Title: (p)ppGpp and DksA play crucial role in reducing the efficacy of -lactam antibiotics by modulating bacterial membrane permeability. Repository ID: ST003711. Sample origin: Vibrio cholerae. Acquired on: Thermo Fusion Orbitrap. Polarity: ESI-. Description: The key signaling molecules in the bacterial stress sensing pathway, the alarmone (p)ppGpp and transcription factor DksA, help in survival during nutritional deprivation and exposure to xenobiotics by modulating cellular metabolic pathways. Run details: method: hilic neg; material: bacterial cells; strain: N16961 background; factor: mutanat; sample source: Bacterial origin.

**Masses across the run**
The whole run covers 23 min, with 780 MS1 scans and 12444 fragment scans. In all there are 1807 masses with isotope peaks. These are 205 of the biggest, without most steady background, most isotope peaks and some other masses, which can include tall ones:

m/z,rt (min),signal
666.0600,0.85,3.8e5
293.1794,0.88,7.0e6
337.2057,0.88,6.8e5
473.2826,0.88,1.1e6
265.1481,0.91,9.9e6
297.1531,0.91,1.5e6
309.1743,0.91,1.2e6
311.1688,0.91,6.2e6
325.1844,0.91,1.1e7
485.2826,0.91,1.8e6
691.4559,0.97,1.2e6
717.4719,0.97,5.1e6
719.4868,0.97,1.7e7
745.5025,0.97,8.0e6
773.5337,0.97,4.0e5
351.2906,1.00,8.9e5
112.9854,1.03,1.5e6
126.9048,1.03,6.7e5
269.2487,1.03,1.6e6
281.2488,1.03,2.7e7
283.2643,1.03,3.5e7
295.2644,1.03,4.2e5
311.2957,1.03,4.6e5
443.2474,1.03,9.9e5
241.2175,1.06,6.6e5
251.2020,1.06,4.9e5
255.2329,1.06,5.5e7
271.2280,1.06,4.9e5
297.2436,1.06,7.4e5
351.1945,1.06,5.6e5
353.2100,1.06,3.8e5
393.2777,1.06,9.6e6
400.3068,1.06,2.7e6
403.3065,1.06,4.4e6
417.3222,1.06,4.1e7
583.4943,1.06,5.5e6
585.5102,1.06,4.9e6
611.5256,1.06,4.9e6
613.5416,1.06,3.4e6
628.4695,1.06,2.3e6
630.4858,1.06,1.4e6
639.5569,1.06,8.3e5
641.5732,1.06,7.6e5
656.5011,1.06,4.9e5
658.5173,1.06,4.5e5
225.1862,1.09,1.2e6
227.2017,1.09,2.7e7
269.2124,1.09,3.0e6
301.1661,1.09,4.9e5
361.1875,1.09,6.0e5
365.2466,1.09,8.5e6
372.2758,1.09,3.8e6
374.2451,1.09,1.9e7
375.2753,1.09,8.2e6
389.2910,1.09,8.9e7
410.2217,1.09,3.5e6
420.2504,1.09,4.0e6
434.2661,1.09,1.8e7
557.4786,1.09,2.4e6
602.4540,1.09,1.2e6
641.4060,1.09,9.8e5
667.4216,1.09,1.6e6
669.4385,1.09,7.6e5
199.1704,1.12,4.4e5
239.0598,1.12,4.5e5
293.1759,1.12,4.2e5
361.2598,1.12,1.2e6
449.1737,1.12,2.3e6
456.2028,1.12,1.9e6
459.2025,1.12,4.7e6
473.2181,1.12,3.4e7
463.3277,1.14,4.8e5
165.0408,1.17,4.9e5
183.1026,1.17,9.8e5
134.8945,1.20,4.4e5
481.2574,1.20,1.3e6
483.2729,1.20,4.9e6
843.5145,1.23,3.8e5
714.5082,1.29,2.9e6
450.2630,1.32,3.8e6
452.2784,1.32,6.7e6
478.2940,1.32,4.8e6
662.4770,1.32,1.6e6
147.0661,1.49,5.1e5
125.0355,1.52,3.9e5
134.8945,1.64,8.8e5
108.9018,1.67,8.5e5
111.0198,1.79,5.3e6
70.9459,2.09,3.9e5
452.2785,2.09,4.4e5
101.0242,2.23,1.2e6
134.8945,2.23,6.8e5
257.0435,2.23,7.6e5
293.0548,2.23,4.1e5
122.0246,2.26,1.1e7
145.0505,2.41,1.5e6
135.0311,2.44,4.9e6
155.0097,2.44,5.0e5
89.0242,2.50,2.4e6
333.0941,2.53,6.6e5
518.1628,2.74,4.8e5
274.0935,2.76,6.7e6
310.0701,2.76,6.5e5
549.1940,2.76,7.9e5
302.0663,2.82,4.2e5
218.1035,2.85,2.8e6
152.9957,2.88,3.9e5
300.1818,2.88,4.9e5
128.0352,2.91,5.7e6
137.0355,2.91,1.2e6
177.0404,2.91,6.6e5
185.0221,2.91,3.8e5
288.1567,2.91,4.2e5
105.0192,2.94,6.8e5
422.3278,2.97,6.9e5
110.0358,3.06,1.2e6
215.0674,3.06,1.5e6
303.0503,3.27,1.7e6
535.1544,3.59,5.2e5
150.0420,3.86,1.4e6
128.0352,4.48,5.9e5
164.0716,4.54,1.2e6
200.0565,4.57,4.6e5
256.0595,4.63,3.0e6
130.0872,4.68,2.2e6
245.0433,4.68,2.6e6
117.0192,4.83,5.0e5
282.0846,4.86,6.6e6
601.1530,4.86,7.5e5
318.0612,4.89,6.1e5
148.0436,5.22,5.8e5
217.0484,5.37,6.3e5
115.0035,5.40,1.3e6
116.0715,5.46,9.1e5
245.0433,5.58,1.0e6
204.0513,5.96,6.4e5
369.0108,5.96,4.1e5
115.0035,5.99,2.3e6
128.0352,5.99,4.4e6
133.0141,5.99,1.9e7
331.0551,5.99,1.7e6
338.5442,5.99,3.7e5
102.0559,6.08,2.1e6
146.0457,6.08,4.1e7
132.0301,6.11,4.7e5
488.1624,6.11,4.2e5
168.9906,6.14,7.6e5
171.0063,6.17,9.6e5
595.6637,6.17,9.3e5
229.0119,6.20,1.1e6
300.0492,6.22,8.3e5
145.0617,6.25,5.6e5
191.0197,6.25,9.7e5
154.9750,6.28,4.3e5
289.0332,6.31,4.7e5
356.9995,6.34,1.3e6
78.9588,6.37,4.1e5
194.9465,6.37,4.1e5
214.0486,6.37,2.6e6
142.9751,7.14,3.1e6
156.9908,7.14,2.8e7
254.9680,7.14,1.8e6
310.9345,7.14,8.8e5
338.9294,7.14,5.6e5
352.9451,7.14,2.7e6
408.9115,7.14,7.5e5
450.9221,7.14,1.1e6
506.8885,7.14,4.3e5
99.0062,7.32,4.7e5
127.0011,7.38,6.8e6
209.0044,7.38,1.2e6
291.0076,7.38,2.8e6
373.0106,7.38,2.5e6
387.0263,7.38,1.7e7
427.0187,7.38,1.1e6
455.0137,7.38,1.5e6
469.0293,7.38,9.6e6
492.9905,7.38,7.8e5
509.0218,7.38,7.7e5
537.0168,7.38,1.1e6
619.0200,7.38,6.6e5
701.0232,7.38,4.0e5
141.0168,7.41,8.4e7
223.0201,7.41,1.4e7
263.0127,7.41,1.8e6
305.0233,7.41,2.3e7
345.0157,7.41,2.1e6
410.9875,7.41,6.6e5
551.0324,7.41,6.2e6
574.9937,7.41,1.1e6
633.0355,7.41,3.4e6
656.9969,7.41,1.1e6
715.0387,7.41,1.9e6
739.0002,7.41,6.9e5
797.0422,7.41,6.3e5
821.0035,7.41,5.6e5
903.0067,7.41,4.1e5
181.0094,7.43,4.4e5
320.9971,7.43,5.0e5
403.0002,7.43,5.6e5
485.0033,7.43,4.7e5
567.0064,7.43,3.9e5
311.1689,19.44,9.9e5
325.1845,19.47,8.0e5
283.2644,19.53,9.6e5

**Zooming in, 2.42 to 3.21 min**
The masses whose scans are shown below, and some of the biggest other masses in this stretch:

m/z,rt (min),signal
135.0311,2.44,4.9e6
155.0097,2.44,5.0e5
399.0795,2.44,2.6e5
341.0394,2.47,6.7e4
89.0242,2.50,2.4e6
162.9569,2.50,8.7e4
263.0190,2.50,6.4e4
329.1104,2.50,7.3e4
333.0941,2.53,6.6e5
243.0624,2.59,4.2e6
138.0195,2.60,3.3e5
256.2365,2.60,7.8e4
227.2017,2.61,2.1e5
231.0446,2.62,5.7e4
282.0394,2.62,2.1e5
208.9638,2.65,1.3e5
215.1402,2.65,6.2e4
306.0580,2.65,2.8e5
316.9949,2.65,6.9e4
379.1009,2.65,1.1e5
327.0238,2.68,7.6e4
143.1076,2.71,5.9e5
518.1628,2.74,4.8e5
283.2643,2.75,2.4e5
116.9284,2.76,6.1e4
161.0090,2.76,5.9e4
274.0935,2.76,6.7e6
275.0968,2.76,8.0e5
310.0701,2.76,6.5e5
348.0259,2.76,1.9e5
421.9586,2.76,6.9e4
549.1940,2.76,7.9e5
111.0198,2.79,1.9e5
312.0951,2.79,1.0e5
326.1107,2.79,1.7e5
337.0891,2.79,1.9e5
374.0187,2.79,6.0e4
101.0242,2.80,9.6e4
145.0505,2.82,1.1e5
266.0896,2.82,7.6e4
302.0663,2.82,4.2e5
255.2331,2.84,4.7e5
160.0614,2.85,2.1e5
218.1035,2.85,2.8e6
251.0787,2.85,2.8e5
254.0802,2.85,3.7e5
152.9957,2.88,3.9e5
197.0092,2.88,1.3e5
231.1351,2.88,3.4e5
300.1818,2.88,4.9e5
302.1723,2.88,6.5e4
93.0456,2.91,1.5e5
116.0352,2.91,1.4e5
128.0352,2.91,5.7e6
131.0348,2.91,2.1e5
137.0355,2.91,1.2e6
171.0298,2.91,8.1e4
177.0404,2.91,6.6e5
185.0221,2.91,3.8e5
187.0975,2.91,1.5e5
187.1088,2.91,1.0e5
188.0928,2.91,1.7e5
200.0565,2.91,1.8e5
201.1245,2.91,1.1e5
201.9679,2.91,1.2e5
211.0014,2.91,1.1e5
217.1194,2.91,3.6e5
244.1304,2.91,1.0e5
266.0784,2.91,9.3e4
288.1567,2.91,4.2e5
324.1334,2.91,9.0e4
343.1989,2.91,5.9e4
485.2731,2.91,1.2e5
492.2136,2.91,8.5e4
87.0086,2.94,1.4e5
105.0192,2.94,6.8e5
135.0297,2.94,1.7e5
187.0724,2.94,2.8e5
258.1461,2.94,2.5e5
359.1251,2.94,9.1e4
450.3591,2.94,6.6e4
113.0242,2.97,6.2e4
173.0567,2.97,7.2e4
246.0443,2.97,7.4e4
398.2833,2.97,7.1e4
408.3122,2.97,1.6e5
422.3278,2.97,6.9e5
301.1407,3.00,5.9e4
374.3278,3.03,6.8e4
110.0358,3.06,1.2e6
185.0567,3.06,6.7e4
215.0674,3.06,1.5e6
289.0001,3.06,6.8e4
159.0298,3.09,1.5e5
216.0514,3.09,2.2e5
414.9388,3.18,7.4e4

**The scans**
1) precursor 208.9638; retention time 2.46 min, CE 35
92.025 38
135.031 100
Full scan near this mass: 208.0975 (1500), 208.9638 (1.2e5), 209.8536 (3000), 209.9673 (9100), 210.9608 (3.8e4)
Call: No confident formula. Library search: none.

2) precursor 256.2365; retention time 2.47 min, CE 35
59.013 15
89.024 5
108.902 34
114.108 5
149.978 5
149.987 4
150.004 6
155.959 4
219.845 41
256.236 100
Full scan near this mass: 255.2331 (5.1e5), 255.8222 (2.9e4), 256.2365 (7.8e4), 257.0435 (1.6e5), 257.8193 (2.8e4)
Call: Tentative composition C16H31O2-. What was isolated is the M+1 isotope of that ion.

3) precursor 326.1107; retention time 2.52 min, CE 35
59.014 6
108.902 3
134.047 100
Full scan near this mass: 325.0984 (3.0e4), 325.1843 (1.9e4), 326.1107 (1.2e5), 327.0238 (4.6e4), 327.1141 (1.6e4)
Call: Likely Adenosine, Nc1ncnc2c1ncn2C1OC(CO)C(O)C1O (C10H13N5O4, [M+CH3COO]-). Likely class: Purine nucleosides.
Possible structures for C10H13N5O4 [M+CH3COO]- (probability):
Adenosine, Nc1ncnc2c1ncn2C1OC(CO)C(O)C1O: 0.72
something else: 0.28
Peak assignments:
m/z 59.014 C2H3O2-
m/z 134.047 C5H4N5- deprotonated adenine

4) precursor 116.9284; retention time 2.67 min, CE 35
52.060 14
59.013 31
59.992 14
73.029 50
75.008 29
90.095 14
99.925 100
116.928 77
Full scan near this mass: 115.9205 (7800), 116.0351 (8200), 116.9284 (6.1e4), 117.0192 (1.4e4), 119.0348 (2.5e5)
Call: No confident formula. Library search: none.

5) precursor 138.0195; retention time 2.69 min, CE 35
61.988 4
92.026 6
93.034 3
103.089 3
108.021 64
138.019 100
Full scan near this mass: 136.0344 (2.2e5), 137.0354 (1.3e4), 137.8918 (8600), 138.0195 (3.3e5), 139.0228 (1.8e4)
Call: Likely formula C6H5NO3 ([M-H]-, ion C6H4NO3-).

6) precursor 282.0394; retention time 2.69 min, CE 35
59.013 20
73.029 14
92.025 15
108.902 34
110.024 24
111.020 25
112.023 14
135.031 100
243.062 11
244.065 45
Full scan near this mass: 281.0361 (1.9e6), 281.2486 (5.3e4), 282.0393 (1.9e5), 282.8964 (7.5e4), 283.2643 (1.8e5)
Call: No confident formula. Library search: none.

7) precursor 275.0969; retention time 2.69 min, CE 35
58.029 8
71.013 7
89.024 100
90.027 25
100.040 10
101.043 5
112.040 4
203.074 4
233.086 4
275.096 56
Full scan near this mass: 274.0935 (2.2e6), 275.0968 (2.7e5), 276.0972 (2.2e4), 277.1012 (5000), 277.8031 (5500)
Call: Likely formula C11H17NO7 ([M-H]-, ion C11H16NO7-). What was isolated is the M+1 isotope of that ion.

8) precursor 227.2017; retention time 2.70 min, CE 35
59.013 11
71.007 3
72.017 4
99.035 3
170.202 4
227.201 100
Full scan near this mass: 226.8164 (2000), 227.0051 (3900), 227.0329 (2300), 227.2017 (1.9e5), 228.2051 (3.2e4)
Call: Likely formula C14H28O2 ([M-H]-, ion C14H27O2-).

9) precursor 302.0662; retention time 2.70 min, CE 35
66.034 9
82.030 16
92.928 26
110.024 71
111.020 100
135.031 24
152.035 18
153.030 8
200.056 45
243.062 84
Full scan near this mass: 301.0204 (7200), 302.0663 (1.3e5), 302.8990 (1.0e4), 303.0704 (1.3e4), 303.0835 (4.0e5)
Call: Comes out with scan 3, and the two masses fit one molecule, C10H13N5O4, as [M+CH3COO]- there and [M+Cl]- here. Tentatively Adenosine, Nc1ncnc2c1ncn2C1OC(CO)C(O)C1O (C10H13N5O4, [M+Cl]-). A better scan would help confirm this.
Possible structures for C10H13N5O4 [M+Cl]- (probability):
Adenosine, Nc1ncnc2c1ncn2C1OC(CO)C(O)C1O: 0.51
Nc1nncc2c1ncn2C1OC(CO)C(O)C1O: 0.03
something else: 0.46
Peak assignments:
m/z 66.034 C4H4N-
m/z 82.030 C4H4NO-
m/z 110.024 C5H4NO2-
m/z 111.020 C4H3N2O2-
m/z 135.031 C5H3N4O-
m/z 153.030 C6H5N2O3-

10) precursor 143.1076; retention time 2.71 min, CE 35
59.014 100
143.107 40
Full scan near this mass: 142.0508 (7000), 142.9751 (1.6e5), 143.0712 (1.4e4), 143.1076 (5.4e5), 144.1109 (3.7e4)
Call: Likely formula C8H16O2 ([M-H]-, ion C8H15O2-).
Possible structures for C8H16O2 [M-H]- (probability):
Hexyl acetate, CCCCCCOC(C)=O: 0.25
something else: 0.75
Peak assignments:
m/z 59.014 C2H3O2- loss of C6H12
m/z 143.107 C8H15O2- (precursor)

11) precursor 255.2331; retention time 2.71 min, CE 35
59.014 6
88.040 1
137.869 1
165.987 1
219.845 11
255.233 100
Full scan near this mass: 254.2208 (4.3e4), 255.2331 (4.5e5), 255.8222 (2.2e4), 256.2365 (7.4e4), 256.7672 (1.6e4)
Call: Likely formula C16H32O2 ([M-H]-, ion C16H31O2-).

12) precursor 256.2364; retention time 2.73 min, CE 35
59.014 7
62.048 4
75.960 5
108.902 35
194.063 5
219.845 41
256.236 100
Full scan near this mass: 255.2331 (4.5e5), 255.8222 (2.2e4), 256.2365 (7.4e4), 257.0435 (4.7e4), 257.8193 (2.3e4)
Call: Composition C16H31O2-; not identified further. What was isolated is the M+1 isotope of that ion.

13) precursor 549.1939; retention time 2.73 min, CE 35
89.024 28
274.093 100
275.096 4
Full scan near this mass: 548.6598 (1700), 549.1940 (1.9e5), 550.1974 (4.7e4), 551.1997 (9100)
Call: Composition C22H33N2O14-; not identified further.
Peak assignments:
m/z 89.024 C3H5O3-
m/z 274.093 C11H16NO7-

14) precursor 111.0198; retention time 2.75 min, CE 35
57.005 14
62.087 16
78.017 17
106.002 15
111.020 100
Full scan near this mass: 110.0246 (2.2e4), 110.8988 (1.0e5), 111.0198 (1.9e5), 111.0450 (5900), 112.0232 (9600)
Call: Composition C4H3N2O2-; not identified further. A better scan would help confirm this.

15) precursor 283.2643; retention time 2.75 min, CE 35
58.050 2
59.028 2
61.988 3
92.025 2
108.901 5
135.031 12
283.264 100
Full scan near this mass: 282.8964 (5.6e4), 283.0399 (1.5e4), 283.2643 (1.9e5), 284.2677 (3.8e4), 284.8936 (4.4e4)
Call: Composition C18H35O2-; not identified further.

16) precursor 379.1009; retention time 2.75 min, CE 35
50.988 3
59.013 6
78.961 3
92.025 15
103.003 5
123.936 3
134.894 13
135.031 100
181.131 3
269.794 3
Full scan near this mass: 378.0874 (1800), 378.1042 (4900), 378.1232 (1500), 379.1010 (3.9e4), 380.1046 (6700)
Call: No confident formula. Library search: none.

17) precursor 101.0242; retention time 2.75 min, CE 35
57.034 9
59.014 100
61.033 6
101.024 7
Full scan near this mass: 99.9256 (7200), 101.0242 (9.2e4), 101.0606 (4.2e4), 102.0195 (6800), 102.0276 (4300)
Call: Tentative composition C4H5O3-.
Peak assignments:
m/z 57.034 C3H5O- loss of CO2
m/z 59.014 C2H3O2- loss of C2H2O
m/z 101.024 C4H5O3- (precursor)

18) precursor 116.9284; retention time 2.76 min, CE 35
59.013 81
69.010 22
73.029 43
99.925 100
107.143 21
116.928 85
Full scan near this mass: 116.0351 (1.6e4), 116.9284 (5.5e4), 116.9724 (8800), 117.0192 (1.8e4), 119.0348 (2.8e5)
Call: No confident formula. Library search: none.

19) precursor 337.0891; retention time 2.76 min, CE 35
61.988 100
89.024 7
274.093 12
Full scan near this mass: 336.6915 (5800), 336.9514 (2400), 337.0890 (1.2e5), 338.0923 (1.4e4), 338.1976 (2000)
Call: Tentative composition C11H17N2O10-.
Peak assignments:
m/z 89.024 C3H5O3-

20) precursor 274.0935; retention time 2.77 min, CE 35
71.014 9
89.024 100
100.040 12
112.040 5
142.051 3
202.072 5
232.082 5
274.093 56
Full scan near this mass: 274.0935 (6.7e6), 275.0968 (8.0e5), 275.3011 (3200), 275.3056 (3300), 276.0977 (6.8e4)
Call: Composition C11H16NO7-; not identified further. Possibly formed in the source.
Peak assignments:
m/z 71.014 C3H3O2-
m/z 89.024 C3H5O3-
m/z 100.040 C4H6NO2-
m/z 112.040 C5H6NO2-
m/z 202.072 C8H12NO5- loss of C3H4O2
m/z 232.082 C9H14NO6- loss of C2H2O
m/z 274.093 C11H16NO7- (precursor)

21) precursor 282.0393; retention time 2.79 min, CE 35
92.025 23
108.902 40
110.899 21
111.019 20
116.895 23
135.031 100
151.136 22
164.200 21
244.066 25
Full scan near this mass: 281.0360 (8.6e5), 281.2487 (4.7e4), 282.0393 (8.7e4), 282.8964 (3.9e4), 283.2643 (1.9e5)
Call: No confident formula. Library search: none.

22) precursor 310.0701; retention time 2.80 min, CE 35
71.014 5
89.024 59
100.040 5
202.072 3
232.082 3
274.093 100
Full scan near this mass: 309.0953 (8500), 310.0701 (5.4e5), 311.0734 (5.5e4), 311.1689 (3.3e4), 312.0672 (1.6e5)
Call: Appears at about the same time as scan 20, and together they fit one molecule, C11H17NO7, as [M-H]- there and [M+Cl]- here. The ion is then C11H17ClNO7-.
Possible structures for C11H17NO7 [M+Cl]- (probability):
CC(O)=NC1C2OCC(O2)C(O)C1OC(C)C(=O)O: 0.48
CC(=O)NC1C2COC(O2)C(O)C1OC(C)C(=O)O: 0.03
something else: 0.49
Peak assignments:
m/z 71.014 C3H3O2-
m/z 89.024 C3H5O3-
m/z 100.040 C4H6NO2-
m/z 274.093 C11H16NO7- loss of HCl

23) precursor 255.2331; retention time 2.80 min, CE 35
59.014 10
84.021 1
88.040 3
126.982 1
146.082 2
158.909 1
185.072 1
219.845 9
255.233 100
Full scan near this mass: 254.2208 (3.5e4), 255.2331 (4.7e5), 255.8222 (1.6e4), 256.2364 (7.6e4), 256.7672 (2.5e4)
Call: Likely formula C16H32O2 ([M-H]-, ion C16H31O2-).

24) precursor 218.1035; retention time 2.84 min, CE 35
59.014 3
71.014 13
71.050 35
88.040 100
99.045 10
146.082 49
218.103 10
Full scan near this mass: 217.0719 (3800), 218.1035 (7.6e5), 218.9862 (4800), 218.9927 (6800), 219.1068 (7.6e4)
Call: [M-H]- of pantothenic acid (C9H17NO5); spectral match. CC(C)(CO)C(O)C(=O)NCCC(=O)O. Class: Organooxygen compounds.
Peak assignments:
m/z 59.014 C2H3O2- acetate or sugar cross-ring ion
m/z 71.014 C3H3O2-
m/z 71.050 C4H7O- from *C(C)(C)CO
m/z 88.040 C3H6NO2-
m/z 99.045 C5H7O2-
m/z 146.082 C6H12NO3- from *NC(=O)C(O)C(C)(C)CO
m/z 218.103 C9H16NO5- (precursor)

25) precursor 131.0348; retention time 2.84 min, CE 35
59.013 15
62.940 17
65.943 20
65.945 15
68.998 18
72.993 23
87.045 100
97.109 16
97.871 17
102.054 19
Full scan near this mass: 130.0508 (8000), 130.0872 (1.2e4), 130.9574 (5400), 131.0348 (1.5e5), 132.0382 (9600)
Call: Composition C5H7O4-; not identified further.
Peak assignments:
m/z 59.013 C2H3O2- loss of C3H4O2
m/z 68.998 C3HO2- loss of C2H6O2
m/z 72.993 C2HO3- loss of C3H6O
m/z 87.045 C4H7O2- loss of CO2

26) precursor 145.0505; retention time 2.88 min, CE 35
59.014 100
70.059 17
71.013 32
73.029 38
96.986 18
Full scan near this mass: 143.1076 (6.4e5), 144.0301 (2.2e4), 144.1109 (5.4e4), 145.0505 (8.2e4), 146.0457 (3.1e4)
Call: Composition C6H9O4-; not identified further.
Peak assignments:
m/z 59.014 C2H3O2- loss of C4H6O2
m/z 71.013 C3H3O2- loss of C3H6O2
m/z 73.029 C3H5O2- loss of C3H4O2

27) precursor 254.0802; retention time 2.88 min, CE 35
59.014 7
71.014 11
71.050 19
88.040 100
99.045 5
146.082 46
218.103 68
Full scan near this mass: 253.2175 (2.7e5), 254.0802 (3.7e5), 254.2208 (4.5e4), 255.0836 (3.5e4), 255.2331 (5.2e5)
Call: Appears at about the same time as scan 24, and the two masses fit one molecule, C9H17NO5, as [M-H]- there and [M+Cl]- here. C9H17NO5, seen as [M+Cl]-; assigned to pantothenic acid, CC(C)(CO)C(O)C(=O)NCCC(=O)O. Likely class: Organooxygen compounds.
Possible structures for C9H17NO5 [M+Cl]- (probability):
pantothenic acid, CC(C)(CO)C(O)C(=O)NCCC(=O)O: 0.97
something else: 0.03
Peak assignments:
m/z 59.014 C2H3O2- acetate or sugar cross-ring ion
m/z 71.014 C3H3O2-
m/z 71.050 C4H7O- from *C(C)(C)CO
m/z 88.040 C3H6NO2-
m/z 99.045 C5H7O2-
m/z 146.082 C6H12NO3- from *NC(=O)C(O)C(C)(C)CO
m/z 218.103 C9H16NO5- loss of HCl

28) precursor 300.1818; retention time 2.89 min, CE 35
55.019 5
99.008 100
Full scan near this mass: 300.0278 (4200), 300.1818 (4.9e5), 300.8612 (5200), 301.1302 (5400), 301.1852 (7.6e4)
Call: Likely formula C15H27NO5 ([M-H]-, ion C15H26NO5-).
Peak assignments:
m/z 55.019 C3H3O-
m/z 99.008 C4H3O3-

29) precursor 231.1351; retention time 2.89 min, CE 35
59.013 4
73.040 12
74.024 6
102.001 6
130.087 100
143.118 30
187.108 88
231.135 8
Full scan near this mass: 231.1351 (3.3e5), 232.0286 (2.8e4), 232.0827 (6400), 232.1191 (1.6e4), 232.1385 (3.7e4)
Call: Likely formula C10H20N2O4 ([M-H]-, ion C10H19N2O4-). Likely class: Carboxylic acids and derivatives.
Peak assignments:
m/z 73.040 C2H5N2O-
m/z 74.024 C2H4NO2-
m/z 130.087 C6H12NO2-
m/z 143.118 C7H15N2O- loss of C3H4O3
m/z 187.108 C8H15N2O3- loss of C2H4O
m/z 231.135 C10H19N2O4- (precursor)

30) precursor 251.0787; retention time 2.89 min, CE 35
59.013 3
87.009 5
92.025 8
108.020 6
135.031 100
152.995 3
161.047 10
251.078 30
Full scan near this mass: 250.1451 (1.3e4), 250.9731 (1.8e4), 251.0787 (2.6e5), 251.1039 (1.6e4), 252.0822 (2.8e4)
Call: C10H12N4O4, seen as [M-H]-. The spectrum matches Deoxyinosine, O=c1[nH]cnc2c1ncn2C1CC(O)C(CO)O1 (MSI level 2). Compound class: Purine nucleosides.
Peak assignments:
m/z 92.025 C4H2N3-
m/z 108.020 C4H2N3O-
m/z 135.031 C5H3N4O- from *n1cnc2c(=O)[nH]cnc21
m/z 161.047 C7H5N4O- loss of C3H6O3
m/z 251.078 C10H11N4O4- (precursor)

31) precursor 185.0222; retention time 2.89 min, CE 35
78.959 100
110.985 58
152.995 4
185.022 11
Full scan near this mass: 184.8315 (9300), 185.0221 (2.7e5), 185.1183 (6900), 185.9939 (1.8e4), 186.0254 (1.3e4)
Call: Composition C4H10O6P-; not identified further. Likely class: Organic phosphoric acids and derivatives.
Peak assignments:
m/z 78.959 O3P-
m/z 110.985 CH4O4P- loss of C3H6O2
m/z 152.995 C3H6O5P- loss of CH4O
m/z 185.022 C4H10O6P- (precursor)

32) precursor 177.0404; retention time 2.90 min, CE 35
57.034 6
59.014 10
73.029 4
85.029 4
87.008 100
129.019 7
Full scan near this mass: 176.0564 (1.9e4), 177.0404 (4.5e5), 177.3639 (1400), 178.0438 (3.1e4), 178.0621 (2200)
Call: Neutral formula C6H10O6 ([M-H]-); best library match 2-keto-3-deoxy-d-gluconic acid, SMILES O=C(O)C(=O)CC(O)C(O)CO. Class: Organic acids and derivatives > Keto acids and derivatives.
Peak assignments:
m/z 57.034 C3H5O-
m/z 59.014 C2H3O2- acetate or sugar cross-ring ion
m/z 73.029 C3H5O2-
m/z 85.029 C4H5O2- loss of C2H4O4
m/z 87.008 C3H3O3- loss of C3H6O3
m/z 129.019 C5H5O4- loss of CH4O2

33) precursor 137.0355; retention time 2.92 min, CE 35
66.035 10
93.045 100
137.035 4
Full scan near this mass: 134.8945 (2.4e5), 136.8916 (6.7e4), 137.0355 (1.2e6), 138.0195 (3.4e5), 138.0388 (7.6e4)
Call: Likely formula C6H6N2O2 ([M-H]-, ion C6H5N2O2-).
Possible structures for C6H6N2O2 [M-H]- (probability):
Urocanic acid, O=C(O)C=Cc1cnc[nH]1: 0.26
2-aminonicotinic acid, Nc1ncccc1C(=O)O: 0.05
4-aminonicotinic acid, Nc1ccncc1C(=O)O: 0.05
something else: 0.64
Peak assignments:
m/z 66.035 C4H4N- loss of C2HNO2
m/z 93.045 C5H5N2- loss of CO2
m/z 137.035 C6H5N2O2- (precursor)

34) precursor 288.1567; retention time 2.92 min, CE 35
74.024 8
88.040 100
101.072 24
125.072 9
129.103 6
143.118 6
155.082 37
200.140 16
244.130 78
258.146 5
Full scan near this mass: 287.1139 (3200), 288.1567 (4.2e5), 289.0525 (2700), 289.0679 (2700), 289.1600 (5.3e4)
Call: Likely formula C12H23N3O5 ([M-H]-, ion C12H22N3O5-).
Peak assignments:
m/z 74.024 C2H4NO2-
m/z 88.040 C3H6NO2-
m/z 101.072 C4H9N2O-
m/z 125.072 C6H9N2O-
m/z 129.103 C6H13N2O-
m/z 143.118 C7H15N2O-
m/z 155.082 C7H11N2O2-
m/z 200.140 C9H18N3O2- loss of C3H4O3
m/z 244.130 C10H18N3O4- loss of C2H4O
m/z 258.146 C11H20N3O4- loss of CH2O

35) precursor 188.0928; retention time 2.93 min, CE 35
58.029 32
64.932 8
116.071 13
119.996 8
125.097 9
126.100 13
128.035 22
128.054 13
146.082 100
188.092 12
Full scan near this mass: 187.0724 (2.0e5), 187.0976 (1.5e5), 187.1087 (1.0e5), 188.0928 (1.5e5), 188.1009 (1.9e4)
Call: Likely formula C8H15NO4 ([M-H]-, ion C8H14NO4-). Likely class: Carboxylic acids and derivatives.
Peak assignments:
m/z 58.029 C2H4NO-
m/z 116.071 C5H10NO2- loss of C3H4O2
m/z 128.035 C5H6NO3- loss of C3H8O
m/z 146.082 C6H12NO3- loss of C2H2O
m/z 188.092 C8H14NO4- (precursor)

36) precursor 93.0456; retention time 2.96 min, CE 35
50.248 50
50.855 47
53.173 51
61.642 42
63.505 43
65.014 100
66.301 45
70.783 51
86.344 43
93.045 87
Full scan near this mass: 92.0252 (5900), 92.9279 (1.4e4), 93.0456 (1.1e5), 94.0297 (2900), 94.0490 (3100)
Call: Elutes with scan 33, which has this ion among its fragments, so it may be a piece broken off in the ion source. Going by this scan only: Tentative composition C5H5N2-. Possibly formed in the source. Some main peaks are unassigned, so the spectrum may be mixed.

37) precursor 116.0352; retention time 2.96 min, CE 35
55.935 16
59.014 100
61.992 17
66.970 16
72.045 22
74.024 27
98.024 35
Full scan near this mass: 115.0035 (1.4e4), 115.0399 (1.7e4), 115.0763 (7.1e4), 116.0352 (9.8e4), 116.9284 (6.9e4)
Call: Composition C4H6NO3-; not identified further.
Peak assignments:
m/z 59.014 C2H3O2- loss of C2H3NO
m/z 72.045 C3H6NO- loss of CO2
m/z 74.024 C2H4NO2- loss of C2H2O
m/z 98.024 C4H4NO2- loss of H2O

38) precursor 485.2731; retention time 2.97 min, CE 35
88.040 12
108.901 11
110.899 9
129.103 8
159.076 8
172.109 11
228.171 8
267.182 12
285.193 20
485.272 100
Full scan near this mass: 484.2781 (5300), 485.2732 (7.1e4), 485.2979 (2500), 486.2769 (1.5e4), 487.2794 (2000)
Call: Likely formula C21H38N6O7 ([M-H]-, ion C21H37N6O7-). A better scan would help confirm this.
Peak assignments:
m/z 88.040 C3H6NO2-
m/z 129.103 C6H13N2O-
m/z 159.076 C6H11N2O3-
m/z 172.109 C7H14N3O2-
m/z 228.171 C11H22N3O2-
m/z 267.182 C13H23N4O2-
m/z 285.193 C13H25N4O3-
m/z 485.272 C21H37N6O7- (precursor)

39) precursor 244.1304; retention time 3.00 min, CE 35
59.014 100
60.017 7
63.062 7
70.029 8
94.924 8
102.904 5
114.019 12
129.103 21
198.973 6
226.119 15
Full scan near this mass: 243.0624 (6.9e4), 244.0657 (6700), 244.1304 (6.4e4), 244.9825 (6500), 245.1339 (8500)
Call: Appears at about the same time as scan 34, which has this ion among its fragments, so it may be a piece formed before the scan. From this scan alone: Composition C10H18N3O4-; not identified further. Likely class: Carboxylic acids and derivatives.
Peak assignments:
m/z 59.014 C2H3O2-
m/z 70.029 C3H4NO-
m/z 114.019 C4H4NO3-
m/z 129.103 C6H13N2O-
m/z 226.119 C10H16N3O3- loss of H2O

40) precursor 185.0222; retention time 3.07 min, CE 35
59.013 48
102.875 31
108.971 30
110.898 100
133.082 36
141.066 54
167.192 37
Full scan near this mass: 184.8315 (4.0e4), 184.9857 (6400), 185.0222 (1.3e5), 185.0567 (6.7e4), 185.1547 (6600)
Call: Tentative composition C4H10O6P-. A better scan would help confirm this. Some main peaks are unassigned, so the spectrum may be mixed. The spectrum may be mixed.

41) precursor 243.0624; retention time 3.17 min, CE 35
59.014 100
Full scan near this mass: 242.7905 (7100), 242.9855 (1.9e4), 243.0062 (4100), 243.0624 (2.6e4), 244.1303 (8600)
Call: Tentative composition C9H11N2O6-. The spectrum may be mixed.
Peak assignments:
m/z 59.014 C2H3O2-

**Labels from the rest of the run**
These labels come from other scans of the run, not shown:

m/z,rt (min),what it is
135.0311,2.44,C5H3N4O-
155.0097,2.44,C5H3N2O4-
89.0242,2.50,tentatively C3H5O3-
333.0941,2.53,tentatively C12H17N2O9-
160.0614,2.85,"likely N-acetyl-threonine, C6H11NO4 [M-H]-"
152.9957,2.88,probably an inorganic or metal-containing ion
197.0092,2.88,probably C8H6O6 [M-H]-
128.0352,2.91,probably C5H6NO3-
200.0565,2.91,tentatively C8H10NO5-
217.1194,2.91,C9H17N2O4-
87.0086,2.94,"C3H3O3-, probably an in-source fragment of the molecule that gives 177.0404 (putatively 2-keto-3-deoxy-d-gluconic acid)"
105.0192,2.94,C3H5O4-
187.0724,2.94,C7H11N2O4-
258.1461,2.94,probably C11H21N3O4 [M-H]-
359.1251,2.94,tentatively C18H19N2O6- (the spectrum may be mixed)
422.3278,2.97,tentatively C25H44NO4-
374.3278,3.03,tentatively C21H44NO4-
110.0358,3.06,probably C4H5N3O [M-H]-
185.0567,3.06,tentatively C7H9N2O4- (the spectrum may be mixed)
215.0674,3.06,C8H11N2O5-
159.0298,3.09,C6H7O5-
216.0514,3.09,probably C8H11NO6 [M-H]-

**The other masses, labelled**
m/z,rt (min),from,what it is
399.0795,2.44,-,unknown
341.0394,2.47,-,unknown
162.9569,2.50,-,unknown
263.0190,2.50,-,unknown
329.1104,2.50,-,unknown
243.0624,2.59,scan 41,tentatively C9H11N2O6- (the spectrum may be mixed)
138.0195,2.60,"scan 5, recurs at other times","probably C6H5NO3 [M-H]- (perhaps background, or a peak's tail)"
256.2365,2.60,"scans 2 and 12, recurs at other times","perhaps an isotope peak of C16H31O2- (perhaps background, or a peak's tail)"
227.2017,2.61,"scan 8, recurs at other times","probably C14H28O2 [M-H]- (perhaps background, or a peak's tail)"
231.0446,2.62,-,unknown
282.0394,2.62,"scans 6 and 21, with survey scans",probably an isotope peak of 279.0391
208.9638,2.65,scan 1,unknown
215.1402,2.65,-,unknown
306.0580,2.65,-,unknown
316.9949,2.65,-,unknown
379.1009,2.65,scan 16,unknown
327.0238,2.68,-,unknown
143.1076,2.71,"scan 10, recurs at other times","probably C8H16O2 [M-H]- (perhaps background, or a peak's tail)"
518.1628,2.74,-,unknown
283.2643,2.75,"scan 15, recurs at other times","probably C18H35O2- (perhaps background, or a peak's tail)"
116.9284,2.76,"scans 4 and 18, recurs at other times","unknown (perhaps background, or a peak's tail)"
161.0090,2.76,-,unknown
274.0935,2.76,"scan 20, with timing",probably [M-H]- of the molecule that gives 310.0701 (C11H17NO7)
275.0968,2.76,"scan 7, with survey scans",probably an isotope peak of 274.0935
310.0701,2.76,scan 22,probably C11H17NO7 [M+Cl]-
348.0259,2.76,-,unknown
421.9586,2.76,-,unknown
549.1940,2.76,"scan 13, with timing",probably [2M-H]- of the molecule that gives 310.0701 (C11H17NO7)
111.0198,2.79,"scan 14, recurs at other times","probably C4H3N2O2- (perhaps background, or a peak's tail)"
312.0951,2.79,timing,probably [M+HCOO]- of the molecule that gives 326.1107 (likely Adenosine)
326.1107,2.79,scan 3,"likely Adenosine, C10H13N5O4 [M+CH3COO]-"
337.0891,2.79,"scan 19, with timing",probably [M+NO3]- of the molecule that gives 310.0701 (C11H17NO7)
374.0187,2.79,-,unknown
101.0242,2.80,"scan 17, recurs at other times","tentatively C4H5O3- (perhaps background, or a peak's tail)"
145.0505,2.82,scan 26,C6H9O4-
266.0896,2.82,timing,probably [M-H]- of the molecule that gives 326.1107 (likely Adenosine)
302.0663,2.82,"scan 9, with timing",probably [M+Cl]- of the molecule that gives 326.1107 (likely Adenosine)
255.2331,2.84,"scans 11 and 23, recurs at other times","probably C16H32O2 [M-H]- (perhaps background, or a peak's tail)"
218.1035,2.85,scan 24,"putatively pantothenic acid, C9H17NO5 [M-H]-"
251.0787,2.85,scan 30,"putatively Deoxyinosine, C10H12N4O4 [M-H]-"
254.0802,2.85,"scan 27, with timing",probably [M+Cl]- of the molecule that gives 218.1035 (putatively pantothenic acid)
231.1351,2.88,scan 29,probably C10H20N2O4 [M-H]-
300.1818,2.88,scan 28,probably C15H27NO5 [M-H]-
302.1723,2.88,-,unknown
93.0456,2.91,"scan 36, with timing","C5H5N2-, probably an in-source fragment of the molecule that gives 137.0355 (C6H6N2O2)"
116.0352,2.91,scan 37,C4H6NO3-
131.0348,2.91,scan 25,C5H7O4-
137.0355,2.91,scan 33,probably C6H6N2O2 [M-H]-
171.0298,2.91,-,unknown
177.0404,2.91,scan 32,"putatively 2-keto-3-deoxy-d-gluconic acid, C6H10O6 [M-H]-"
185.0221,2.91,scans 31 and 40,C4H10O6P-
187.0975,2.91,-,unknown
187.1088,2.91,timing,probably an in-source fragment of the molecule that gives 231.1351 (C10H20N2O4)
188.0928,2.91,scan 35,probably C8H15NO4 [M-H]-
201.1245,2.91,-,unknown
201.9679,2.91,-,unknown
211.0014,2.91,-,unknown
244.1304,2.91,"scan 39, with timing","C10H18N3O4-, probably an in-source fragment of the molecule that gives 288.1567 (C12H23N3O5)"
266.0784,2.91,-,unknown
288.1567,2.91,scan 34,probably C12H23N3O5 [M-H]-
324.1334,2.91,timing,probably [M+Cl]- of the molecule that gives 288.1567 (C12H23N3O5)
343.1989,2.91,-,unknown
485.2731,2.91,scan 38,probably C21H38N6O7 [M-H]-
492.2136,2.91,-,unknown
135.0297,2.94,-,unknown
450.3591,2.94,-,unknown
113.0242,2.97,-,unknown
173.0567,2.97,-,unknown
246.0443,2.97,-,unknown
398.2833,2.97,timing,probably [M+Cl]- of the molecule that gives 422.3278 (tentatively C23H41NO2)
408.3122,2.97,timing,probably [M+HCOO]- of the molecule that gives 422.3278 (tentatively C23H41NO2)
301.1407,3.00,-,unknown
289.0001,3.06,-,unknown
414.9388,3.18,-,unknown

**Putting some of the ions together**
- At 2.76 min, 4 masses probably come from one molecule, C11H17NO7: 310.0701 [M+Cl]-, 274.0935 [M-H]-, 337.0891 [M+NO3]- and 549.1940 [2M-H]-.
- At 2.79 min, 4 masses probably come from one molecule, likely Adenosine (C10H13N5O4): 326.1107 [M+CH3COO]-, 266.0896 [M-H]-, 312.0951 [M+HCOO]- and 302.0663 [M+Cl]-.
- At 2.85 min, 2 masses probably come from one molecule, putatively pantothenic acid (C9H17NO5): 218.1035 [M-H]- and 254.0802 [M+Cl]-.
- At 2.88 min, 2 masses probably come from one molecule, C10H20N2O4: 231.1351 [M-H]- and 187.1088 fragment.
- At 2.91 min, 2 masses probably come from one molecule, putatively 2-keto-3-deoxy-d-gluconic acid (C6H10O6): 177.0404 [M-H]- and 87.0086 fragment.
- At 2.91 min, 2 masses probably come from one molecule, C6H6N2O2: 137.0355 [M-H]- and 93.0456 fragment.
- At 2.91 min, 3 masses probably come from one molecule, C12H23N3O5: 288.1567 [M-H]-, 324.1334 [M+Cl]- and 244.1304 fragment.
- At 2.97 min, 3 masses probably come from one molecule, C23H41NO2: 422.3278 [M+CH3COO]-, 408.3122 [M+HCOO]- and 398.2833 [M+Cl]-.